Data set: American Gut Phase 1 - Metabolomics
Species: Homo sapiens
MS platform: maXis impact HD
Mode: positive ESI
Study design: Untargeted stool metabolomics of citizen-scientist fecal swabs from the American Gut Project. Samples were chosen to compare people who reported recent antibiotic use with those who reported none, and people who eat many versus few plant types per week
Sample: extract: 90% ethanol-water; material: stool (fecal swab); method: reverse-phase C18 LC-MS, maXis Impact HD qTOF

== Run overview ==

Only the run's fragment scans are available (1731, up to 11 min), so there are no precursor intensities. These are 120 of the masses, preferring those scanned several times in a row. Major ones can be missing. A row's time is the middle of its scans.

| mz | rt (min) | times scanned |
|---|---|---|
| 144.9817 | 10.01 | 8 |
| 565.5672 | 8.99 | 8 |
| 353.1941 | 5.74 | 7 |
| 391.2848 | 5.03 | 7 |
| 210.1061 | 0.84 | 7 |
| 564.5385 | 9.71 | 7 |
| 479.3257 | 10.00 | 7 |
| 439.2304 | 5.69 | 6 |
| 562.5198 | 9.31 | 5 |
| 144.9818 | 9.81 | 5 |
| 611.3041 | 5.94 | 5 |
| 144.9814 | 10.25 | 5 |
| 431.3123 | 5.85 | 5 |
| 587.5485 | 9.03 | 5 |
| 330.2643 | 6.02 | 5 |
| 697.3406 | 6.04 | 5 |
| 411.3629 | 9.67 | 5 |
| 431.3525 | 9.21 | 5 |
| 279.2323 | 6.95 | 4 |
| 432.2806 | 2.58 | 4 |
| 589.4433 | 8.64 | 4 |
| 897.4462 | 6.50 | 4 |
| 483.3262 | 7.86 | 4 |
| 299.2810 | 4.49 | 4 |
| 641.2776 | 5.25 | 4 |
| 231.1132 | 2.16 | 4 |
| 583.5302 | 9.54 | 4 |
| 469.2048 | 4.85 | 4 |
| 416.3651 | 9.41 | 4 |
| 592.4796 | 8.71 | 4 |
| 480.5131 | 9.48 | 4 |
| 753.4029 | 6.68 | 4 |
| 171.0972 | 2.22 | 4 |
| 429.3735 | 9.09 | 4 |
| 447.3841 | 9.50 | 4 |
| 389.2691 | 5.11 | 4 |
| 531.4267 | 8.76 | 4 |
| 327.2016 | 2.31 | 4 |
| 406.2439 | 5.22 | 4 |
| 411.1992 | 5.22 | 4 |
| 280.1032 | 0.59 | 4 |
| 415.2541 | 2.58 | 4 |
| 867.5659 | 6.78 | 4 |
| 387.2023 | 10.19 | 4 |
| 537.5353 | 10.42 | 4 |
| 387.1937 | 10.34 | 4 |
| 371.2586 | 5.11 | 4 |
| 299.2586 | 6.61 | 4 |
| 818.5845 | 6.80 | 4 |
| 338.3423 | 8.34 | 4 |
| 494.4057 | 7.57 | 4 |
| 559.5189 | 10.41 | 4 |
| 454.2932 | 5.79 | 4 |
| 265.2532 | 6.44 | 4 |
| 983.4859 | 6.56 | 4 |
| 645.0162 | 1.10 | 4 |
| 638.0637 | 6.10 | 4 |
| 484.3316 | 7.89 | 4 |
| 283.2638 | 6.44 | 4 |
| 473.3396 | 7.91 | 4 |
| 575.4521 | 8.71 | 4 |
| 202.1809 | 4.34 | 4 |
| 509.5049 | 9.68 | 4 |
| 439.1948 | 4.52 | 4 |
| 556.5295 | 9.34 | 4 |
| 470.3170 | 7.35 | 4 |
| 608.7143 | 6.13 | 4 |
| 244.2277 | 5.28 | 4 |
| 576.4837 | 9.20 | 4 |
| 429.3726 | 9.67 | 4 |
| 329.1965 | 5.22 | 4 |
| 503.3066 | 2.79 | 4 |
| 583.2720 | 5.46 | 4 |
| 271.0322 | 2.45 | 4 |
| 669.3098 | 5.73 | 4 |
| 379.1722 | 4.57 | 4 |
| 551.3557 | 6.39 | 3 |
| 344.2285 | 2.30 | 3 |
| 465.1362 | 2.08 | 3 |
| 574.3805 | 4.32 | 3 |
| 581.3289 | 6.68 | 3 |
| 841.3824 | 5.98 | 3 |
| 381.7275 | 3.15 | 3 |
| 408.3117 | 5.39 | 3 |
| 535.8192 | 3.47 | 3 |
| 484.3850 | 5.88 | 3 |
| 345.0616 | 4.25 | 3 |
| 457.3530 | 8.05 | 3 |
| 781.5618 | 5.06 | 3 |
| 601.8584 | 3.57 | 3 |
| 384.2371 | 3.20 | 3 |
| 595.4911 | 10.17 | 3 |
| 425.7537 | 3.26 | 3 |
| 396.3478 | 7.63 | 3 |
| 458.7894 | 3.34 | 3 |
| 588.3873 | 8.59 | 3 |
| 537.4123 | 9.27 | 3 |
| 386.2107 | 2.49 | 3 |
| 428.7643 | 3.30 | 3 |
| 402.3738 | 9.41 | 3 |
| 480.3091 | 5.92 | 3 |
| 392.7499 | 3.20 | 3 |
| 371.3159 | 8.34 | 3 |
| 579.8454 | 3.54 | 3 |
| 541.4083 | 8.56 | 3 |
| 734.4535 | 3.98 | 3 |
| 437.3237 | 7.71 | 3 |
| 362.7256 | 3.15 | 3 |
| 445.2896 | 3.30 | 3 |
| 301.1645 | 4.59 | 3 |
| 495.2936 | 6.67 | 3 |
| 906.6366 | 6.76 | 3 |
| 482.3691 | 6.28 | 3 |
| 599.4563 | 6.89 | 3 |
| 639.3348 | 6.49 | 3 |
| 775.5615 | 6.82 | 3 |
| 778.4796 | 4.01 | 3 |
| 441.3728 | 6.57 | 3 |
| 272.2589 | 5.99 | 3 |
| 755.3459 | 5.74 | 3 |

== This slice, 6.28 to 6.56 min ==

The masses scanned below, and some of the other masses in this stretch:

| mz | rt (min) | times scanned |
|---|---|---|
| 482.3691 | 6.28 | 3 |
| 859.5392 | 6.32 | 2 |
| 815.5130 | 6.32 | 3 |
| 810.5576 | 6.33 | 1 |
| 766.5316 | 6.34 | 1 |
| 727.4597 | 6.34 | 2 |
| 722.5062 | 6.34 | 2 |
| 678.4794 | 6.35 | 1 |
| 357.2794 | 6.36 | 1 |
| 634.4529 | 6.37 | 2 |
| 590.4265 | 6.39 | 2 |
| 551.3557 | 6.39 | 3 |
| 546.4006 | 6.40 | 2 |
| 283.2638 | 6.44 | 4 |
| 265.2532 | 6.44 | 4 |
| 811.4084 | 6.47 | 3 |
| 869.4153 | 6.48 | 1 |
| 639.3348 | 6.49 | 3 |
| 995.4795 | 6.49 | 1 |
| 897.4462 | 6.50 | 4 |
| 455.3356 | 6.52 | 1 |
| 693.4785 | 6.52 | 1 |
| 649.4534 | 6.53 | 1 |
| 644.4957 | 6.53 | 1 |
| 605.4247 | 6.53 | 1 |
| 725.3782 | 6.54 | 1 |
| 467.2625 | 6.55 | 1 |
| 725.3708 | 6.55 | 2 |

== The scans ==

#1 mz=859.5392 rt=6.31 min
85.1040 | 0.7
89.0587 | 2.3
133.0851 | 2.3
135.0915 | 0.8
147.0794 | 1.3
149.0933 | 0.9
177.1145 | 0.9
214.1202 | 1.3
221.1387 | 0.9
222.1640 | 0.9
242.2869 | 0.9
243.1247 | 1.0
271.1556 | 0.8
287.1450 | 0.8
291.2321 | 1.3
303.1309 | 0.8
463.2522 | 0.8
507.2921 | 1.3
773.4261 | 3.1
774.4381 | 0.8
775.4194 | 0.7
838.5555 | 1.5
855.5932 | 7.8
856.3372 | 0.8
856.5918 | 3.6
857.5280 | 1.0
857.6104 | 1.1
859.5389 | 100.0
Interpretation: Tentative composition C43H80NaO15+. A better scan would help confirm this.

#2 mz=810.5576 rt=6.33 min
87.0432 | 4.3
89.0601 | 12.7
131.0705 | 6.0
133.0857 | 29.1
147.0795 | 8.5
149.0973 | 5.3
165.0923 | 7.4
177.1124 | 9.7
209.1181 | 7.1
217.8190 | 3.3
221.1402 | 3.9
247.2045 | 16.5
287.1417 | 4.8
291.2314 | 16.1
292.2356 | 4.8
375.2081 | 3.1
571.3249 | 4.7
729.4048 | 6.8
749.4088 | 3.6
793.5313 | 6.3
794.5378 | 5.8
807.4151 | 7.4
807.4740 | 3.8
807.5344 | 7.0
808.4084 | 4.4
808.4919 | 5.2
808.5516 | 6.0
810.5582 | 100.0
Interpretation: Neutral losses: NH3 to 793.5313. Tentative composition C41H80NO14+. A better scan would help confirm this. Confidence 0.72.
Ranked candidates for C41H76O14 [M+NH4]+:
CCCCCCCCCc1ccc(OCCOCCOCCOCCOCCOCCOCCOCCOCCOCCOCCOCCOCCO)cc1 0.27
something else 0.73

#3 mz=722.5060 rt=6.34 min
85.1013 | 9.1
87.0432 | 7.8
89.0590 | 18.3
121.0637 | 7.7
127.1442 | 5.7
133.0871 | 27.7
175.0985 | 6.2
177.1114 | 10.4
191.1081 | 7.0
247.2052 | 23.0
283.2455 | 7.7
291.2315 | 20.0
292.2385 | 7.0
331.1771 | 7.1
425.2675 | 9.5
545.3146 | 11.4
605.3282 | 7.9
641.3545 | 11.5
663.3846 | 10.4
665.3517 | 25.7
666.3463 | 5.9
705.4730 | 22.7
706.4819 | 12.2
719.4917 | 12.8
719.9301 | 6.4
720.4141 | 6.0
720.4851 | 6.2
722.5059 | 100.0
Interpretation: Tentative composition C37H72NO12+.

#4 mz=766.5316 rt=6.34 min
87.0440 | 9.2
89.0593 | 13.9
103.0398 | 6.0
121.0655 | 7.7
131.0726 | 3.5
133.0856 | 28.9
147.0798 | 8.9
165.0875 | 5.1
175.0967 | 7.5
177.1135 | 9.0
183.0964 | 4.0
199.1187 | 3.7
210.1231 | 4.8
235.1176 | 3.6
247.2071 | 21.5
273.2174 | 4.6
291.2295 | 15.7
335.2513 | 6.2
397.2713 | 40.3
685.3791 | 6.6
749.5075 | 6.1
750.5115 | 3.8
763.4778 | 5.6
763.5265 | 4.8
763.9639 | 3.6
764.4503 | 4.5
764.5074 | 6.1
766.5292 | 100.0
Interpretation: Tentative composition C39H76NO13+. A better scan would help confirm this.

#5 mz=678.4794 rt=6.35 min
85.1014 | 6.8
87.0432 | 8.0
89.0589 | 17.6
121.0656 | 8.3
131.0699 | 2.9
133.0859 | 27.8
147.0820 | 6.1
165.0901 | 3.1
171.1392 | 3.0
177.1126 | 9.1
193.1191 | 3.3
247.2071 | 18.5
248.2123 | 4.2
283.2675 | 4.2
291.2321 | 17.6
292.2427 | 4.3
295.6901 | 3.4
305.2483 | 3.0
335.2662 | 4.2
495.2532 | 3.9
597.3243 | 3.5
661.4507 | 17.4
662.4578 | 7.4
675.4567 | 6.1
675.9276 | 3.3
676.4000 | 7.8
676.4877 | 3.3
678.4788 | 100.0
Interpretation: Neutral losses: NH3 to 661.4507. Ion C35H68NO11+, likely [M+NH4]+ of C35H64O11; structure open. A better scan would help confirm this. Confidence 0.77.
Ranked candidates for C35H64O11 [M+NH4]+:
CCCCCCCCCc1ccc(OCCOCCOCCOCCOCCOCCOCCOCCOCCOCCO)cc1 0.39
CCCCCCCCCc1ccccc1OCCOCCOCCOCCOCCOCCOCCOCCOCCOCCO 0.06
CC(C)CCCCCCc1ccc(OCCOCCOCCOCCOCCOCCOCCOCCOCCOCCO)cc1 0.05
something else 0.50

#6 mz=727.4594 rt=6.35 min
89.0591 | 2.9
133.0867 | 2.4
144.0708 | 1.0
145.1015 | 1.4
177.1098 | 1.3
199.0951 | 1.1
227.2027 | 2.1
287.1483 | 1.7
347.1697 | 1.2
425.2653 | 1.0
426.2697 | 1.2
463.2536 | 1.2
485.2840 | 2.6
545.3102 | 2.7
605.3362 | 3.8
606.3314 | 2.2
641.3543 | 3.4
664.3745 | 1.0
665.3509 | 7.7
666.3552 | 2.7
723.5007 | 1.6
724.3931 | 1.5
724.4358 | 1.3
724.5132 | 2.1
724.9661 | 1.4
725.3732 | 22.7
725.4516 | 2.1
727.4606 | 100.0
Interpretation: Tentative composition C37H68NaO12+. Another ion of the same compound would help confirm this.

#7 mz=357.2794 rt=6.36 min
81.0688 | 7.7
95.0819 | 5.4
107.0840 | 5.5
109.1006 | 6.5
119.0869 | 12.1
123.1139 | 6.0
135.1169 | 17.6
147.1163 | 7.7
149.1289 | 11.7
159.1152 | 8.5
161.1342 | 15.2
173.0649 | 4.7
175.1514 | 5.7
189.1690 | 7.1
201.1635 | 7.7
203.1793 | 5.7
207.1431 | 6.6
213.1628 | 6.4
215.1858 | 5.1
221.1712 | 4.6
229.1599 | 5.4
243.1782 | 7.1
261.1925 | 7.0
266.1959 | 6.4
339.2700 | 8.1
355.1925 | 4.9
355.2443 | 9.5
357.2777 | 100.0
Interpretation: Composition C24H37O2+; not identified further.

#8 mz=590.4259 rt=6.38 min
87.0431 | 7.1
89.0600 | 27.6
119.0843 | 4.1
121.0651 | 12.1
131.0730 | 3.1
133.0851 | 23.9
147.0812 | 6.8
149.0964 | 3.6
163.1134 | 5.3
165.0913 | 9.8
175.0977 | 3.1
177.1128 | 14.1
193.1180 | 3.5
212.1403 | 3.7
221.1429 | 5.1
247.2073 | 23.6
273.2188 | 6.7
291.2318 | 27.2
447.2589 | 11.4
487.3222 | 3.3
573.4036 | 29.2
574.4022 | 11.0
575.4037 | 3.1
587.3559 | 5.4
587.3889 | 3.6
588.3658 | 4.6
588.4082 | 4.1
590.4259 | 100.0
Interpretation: Composition C31H60NO9+; not identified further. A better scan would help confirm this. Confidence 0.96.

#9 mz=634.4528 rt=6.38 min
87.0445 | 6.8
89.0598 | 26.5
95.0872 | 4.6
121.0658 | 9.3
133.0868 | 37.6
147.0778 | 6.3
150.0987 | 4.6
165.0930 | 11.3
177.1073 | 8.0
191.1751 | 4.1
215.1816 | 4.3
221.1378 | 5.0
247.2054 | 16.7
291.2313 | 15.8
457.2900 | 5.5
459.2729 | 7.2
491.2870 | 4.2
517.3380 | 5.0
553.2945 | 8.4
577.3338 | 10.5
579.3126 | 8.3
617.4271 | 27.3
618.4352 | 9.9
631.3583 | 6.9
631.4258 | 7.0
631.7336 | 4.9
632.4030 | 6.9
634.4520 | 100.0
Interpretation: Neutral losses: NH3 to 617.4271. [M+NH4]+ of C33H60O10; best candidate, uncertain: Nonoxynol-9, CCCCCCCCCc1ccc(OCCOCCOCCOCCOCCOCCOCCOCCOCCO)cc1. A better scan would help confirm this. Confidence 0.54.
Ranked candidates for C33H60O10 [M+NH4]+:
Nonoxynol-9, CCCCCCCCCc1ccc(OCCOCCOCCOCCOCCOCCOCCOCCOCCO)cc1 0.54
something else 0.46

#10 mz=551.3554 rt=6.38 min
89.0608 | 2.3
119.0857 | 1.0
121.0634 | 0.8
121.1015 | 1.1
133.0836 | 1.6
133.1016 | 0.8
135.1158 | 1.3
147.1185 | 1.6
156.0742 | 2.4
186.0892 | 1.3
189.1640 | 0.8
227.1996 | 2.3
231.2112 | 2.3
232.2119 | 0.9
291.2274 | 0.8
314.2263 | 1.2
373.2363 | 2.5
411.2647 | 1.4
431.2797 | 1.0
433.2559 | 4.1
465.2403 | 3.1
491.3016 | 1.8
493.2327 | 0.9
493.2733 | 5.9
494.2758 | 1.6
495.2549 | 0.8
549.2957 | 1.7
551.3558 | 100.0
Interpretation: Tentative composition C29H52NaO8+. Another ion of the same compound would help confirm this.

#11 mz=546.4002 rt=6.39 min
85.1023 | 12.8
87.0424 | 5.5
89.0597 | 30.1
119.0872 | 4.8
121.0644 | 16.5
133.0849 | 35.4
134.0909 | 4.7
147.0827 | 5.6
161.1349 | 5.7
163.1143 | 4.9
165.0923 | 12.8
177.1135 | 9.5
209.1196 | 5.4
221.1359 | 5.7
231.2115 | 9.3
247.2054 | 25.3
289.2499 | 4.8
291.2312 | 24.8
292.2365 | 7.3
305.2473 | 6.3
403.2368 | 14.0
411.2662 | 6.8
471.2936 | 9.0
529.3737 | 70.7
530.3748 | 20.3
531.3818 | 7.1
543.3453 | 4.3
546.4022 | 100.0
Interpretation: Neutral losses: NH3 to 529.3737. Composition C29H56NO8+; not identified further. A better scan would help confirm this. Confidence 0.93.
Ranked candidates for C29H52O8 [M+NH4]+:
CCCCCCCCCc1ccc(OCCOCCOCCOCCOCCOCCOCCO)cc1 0.31
CC(C)CCCCCCc1ccc(OCCOCCOCCOCCOCCOCCOCCO)cc1 0.06
something else 0.63

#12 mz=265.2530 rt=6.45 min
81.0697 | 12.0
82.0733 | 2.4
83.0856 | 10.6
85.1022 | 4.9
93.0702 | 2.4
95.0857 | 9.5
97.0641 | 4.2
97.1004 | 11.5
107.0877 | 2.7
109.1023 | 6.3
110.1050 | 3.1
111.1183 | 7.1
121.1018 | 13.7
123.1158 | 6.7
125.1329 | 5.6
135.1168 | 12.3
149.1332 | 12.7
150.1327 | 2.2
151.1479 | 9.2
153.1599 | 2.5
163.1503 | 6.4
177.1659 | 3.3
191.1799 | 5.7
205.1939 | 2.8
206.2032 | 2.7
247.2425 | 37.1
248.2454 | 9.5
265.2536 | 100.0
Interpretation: Neutral losses: H2O to 247.2425. Composition C18H33O+; not identified further. Confidence 1.00.

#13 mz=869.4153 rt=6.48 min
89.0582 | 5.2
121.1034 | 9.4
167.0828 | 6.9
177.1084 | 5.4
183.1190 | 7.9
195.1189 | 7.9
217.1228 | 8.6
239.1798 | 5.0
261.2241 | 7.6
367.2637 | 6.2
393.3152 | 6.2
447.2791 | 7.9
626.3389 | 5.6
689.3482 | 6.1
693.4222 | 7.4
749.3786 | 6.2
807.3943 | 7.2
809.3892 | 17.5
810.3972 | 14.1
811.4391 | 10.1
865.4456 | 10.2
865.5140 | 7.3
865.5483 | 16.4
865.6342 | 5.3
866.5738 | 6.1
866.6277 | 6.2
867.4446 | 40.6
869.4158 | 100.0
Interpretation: Tentative composition C41H66NaO18+.

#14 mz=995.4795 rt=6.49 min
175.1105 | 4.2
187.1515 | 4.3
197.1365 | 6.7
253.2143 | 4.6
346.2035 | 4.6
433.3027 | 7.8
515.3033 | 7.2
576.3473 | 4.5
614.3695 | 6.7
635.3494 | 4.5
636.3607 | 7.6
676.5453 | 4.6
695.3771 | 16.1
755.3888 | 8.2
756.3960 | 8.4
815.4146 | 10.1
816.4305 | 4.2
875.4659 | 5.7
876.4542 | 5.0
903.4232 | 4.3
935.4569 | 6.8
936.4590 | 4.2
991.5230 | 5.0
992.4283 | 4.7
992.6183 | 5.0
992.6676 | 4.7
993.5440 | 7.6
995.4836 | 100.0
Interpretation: Neutral losses: C2H4O2 to 935.4569, C6H12O6 to 815.4146. Tentative composition C48H76NaO20+. A better scan would help confirm this.

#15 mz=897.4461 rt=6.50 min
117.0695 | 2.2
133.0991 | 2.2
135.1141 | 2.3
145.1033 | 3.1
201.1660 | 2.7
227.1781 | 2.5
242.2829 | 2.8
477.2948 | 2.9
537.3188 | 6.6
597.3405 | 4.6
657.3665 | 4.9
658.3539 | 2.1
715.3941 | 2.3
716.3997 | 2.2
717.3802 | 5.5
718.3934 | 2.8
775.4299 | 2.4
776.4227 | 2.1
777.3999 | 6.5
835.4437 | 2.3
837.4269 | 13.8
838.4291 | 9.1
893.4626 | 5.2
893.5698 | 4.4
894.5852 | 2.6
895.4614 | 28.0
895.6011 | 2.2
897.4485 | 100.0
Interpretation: Neutral losses: C6H12O6 to 717.3802. Tentative composition C43H70NaO18+. A better scan would help confirm this.

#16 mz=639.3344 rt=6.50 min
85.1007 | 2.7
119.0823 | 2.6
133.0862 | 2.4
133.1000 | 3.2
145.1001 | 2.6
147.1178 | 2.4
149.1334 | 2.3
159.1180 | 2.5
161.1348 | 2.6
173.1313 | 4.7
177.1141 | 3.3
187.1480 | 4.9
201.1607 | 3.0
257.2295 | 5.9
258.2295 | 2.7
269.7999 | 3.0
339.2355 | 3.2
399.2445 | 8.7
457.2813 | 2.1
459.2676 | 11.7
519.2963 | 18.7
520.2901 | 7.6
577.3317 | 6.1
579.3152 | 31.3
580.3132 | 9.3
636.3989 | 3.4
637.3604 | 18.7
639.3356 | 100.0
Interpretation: Tentative composition C31H52NaO12+. A better scan would help confirm this.

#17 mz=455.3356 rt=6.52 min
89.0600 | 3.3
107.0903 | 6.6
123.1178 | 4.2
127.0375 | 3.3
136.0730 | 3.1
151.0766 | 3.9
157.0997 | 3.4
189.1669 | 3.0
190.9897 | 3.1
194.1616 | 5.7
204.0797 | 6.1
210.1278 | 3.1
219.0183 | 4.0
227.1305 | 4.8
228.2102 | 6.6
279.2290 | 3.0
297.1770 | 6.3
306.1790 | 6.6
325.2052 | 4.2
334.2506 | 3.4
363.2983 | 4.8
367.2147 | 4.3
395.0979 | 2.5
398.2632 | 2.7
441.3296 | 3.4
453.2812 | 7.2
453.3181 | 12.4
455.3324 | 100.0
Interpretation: Small ions: 89.0600 C4H9O2+. Commonly read as 89.0600 (polyethylene glycol unit), though other structures fit. No formula scored well. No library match.

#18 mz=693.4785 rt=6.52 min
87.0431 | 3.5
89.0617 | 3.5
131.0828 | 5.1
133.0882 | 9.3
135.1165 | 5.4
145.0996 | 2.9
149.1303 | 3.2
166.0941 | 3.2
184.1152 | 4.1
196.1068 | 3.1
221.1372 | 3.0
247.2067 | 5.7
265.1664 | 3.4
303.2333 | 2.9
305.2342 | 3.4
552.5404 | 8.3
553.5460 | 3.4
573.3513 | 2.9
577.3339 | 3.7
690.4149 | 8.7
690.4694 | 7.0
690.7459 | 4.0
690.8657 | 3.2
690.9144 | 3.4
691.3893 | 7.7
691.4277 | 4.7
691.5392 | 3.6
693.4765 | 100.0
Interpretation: Tentative composition C36H69O12+. A better scan would help confirm this.

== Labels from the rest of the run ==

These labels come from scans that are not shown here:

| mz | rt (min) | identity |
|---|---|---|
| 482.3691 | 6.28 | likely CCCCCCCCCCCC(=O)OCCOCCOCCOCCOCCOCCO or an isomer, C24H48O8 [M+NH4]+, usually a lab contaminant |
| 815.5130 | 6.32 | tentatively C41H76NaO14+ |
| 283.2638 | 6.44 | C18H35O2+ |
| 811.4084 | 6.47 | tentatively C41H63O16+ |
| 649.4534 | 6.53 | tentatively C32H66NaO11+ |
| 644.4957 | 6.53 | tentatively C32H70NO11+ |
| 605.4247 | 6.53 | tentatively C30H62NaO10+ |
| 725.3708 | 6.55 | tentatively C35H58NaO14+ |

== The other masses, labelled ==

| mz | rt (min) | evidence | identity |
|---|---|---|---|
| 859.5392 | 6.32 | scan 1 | tentatively C43H80NaO15+ |
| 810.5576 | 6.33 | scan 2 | tentatively C41H80NO14+, in a PEG-type series, so probably a contaminant |
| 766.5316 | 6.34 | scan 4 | tentatively C39H76NO13+, in a PEG-type series, so probably a contaminant |
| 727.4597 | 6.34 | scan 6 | tentatively C37H68NaO12+ |
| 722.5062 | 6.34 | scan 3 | tentatively C37H72NO12+, in a PEG-type series, so probably a contaminant |
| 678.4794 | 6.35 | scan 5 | probably C35H64O11 [M+NH4]+, in a PEG-type series, so probably a contaminant |
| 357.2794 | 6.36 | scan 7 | probably C24H37O2+ |
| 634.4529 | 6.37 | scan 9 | tentatively Nonoxynol-9, C33H60O10 [M+NH4]+, usually a lab contaminant |
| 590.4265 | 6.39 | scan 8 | probably C31H60NO9+, in a PEG-type series, so probably a contaminant |
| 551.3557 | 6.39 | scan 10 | tentatively C29H52NaO8+ |
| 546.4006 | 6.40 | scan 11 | probably C29H56NO8+, in a PEG-type series, so probably a contaminant |
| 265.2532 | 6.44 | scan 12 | C18H33O+ |
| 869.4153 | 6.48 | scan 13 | tentatively C41H66NaO18+ |
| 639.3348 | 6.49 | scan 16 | tentatively C31H52NaO12+ |
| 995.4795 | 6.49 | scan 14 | tentatively C48H76NaO20+ |
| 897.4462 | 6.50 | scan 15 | tentatively C43H70NaO18+ |
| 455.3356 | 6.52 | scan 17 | no label |
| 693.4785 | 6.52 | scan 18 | tentatively C36H69O12+ |
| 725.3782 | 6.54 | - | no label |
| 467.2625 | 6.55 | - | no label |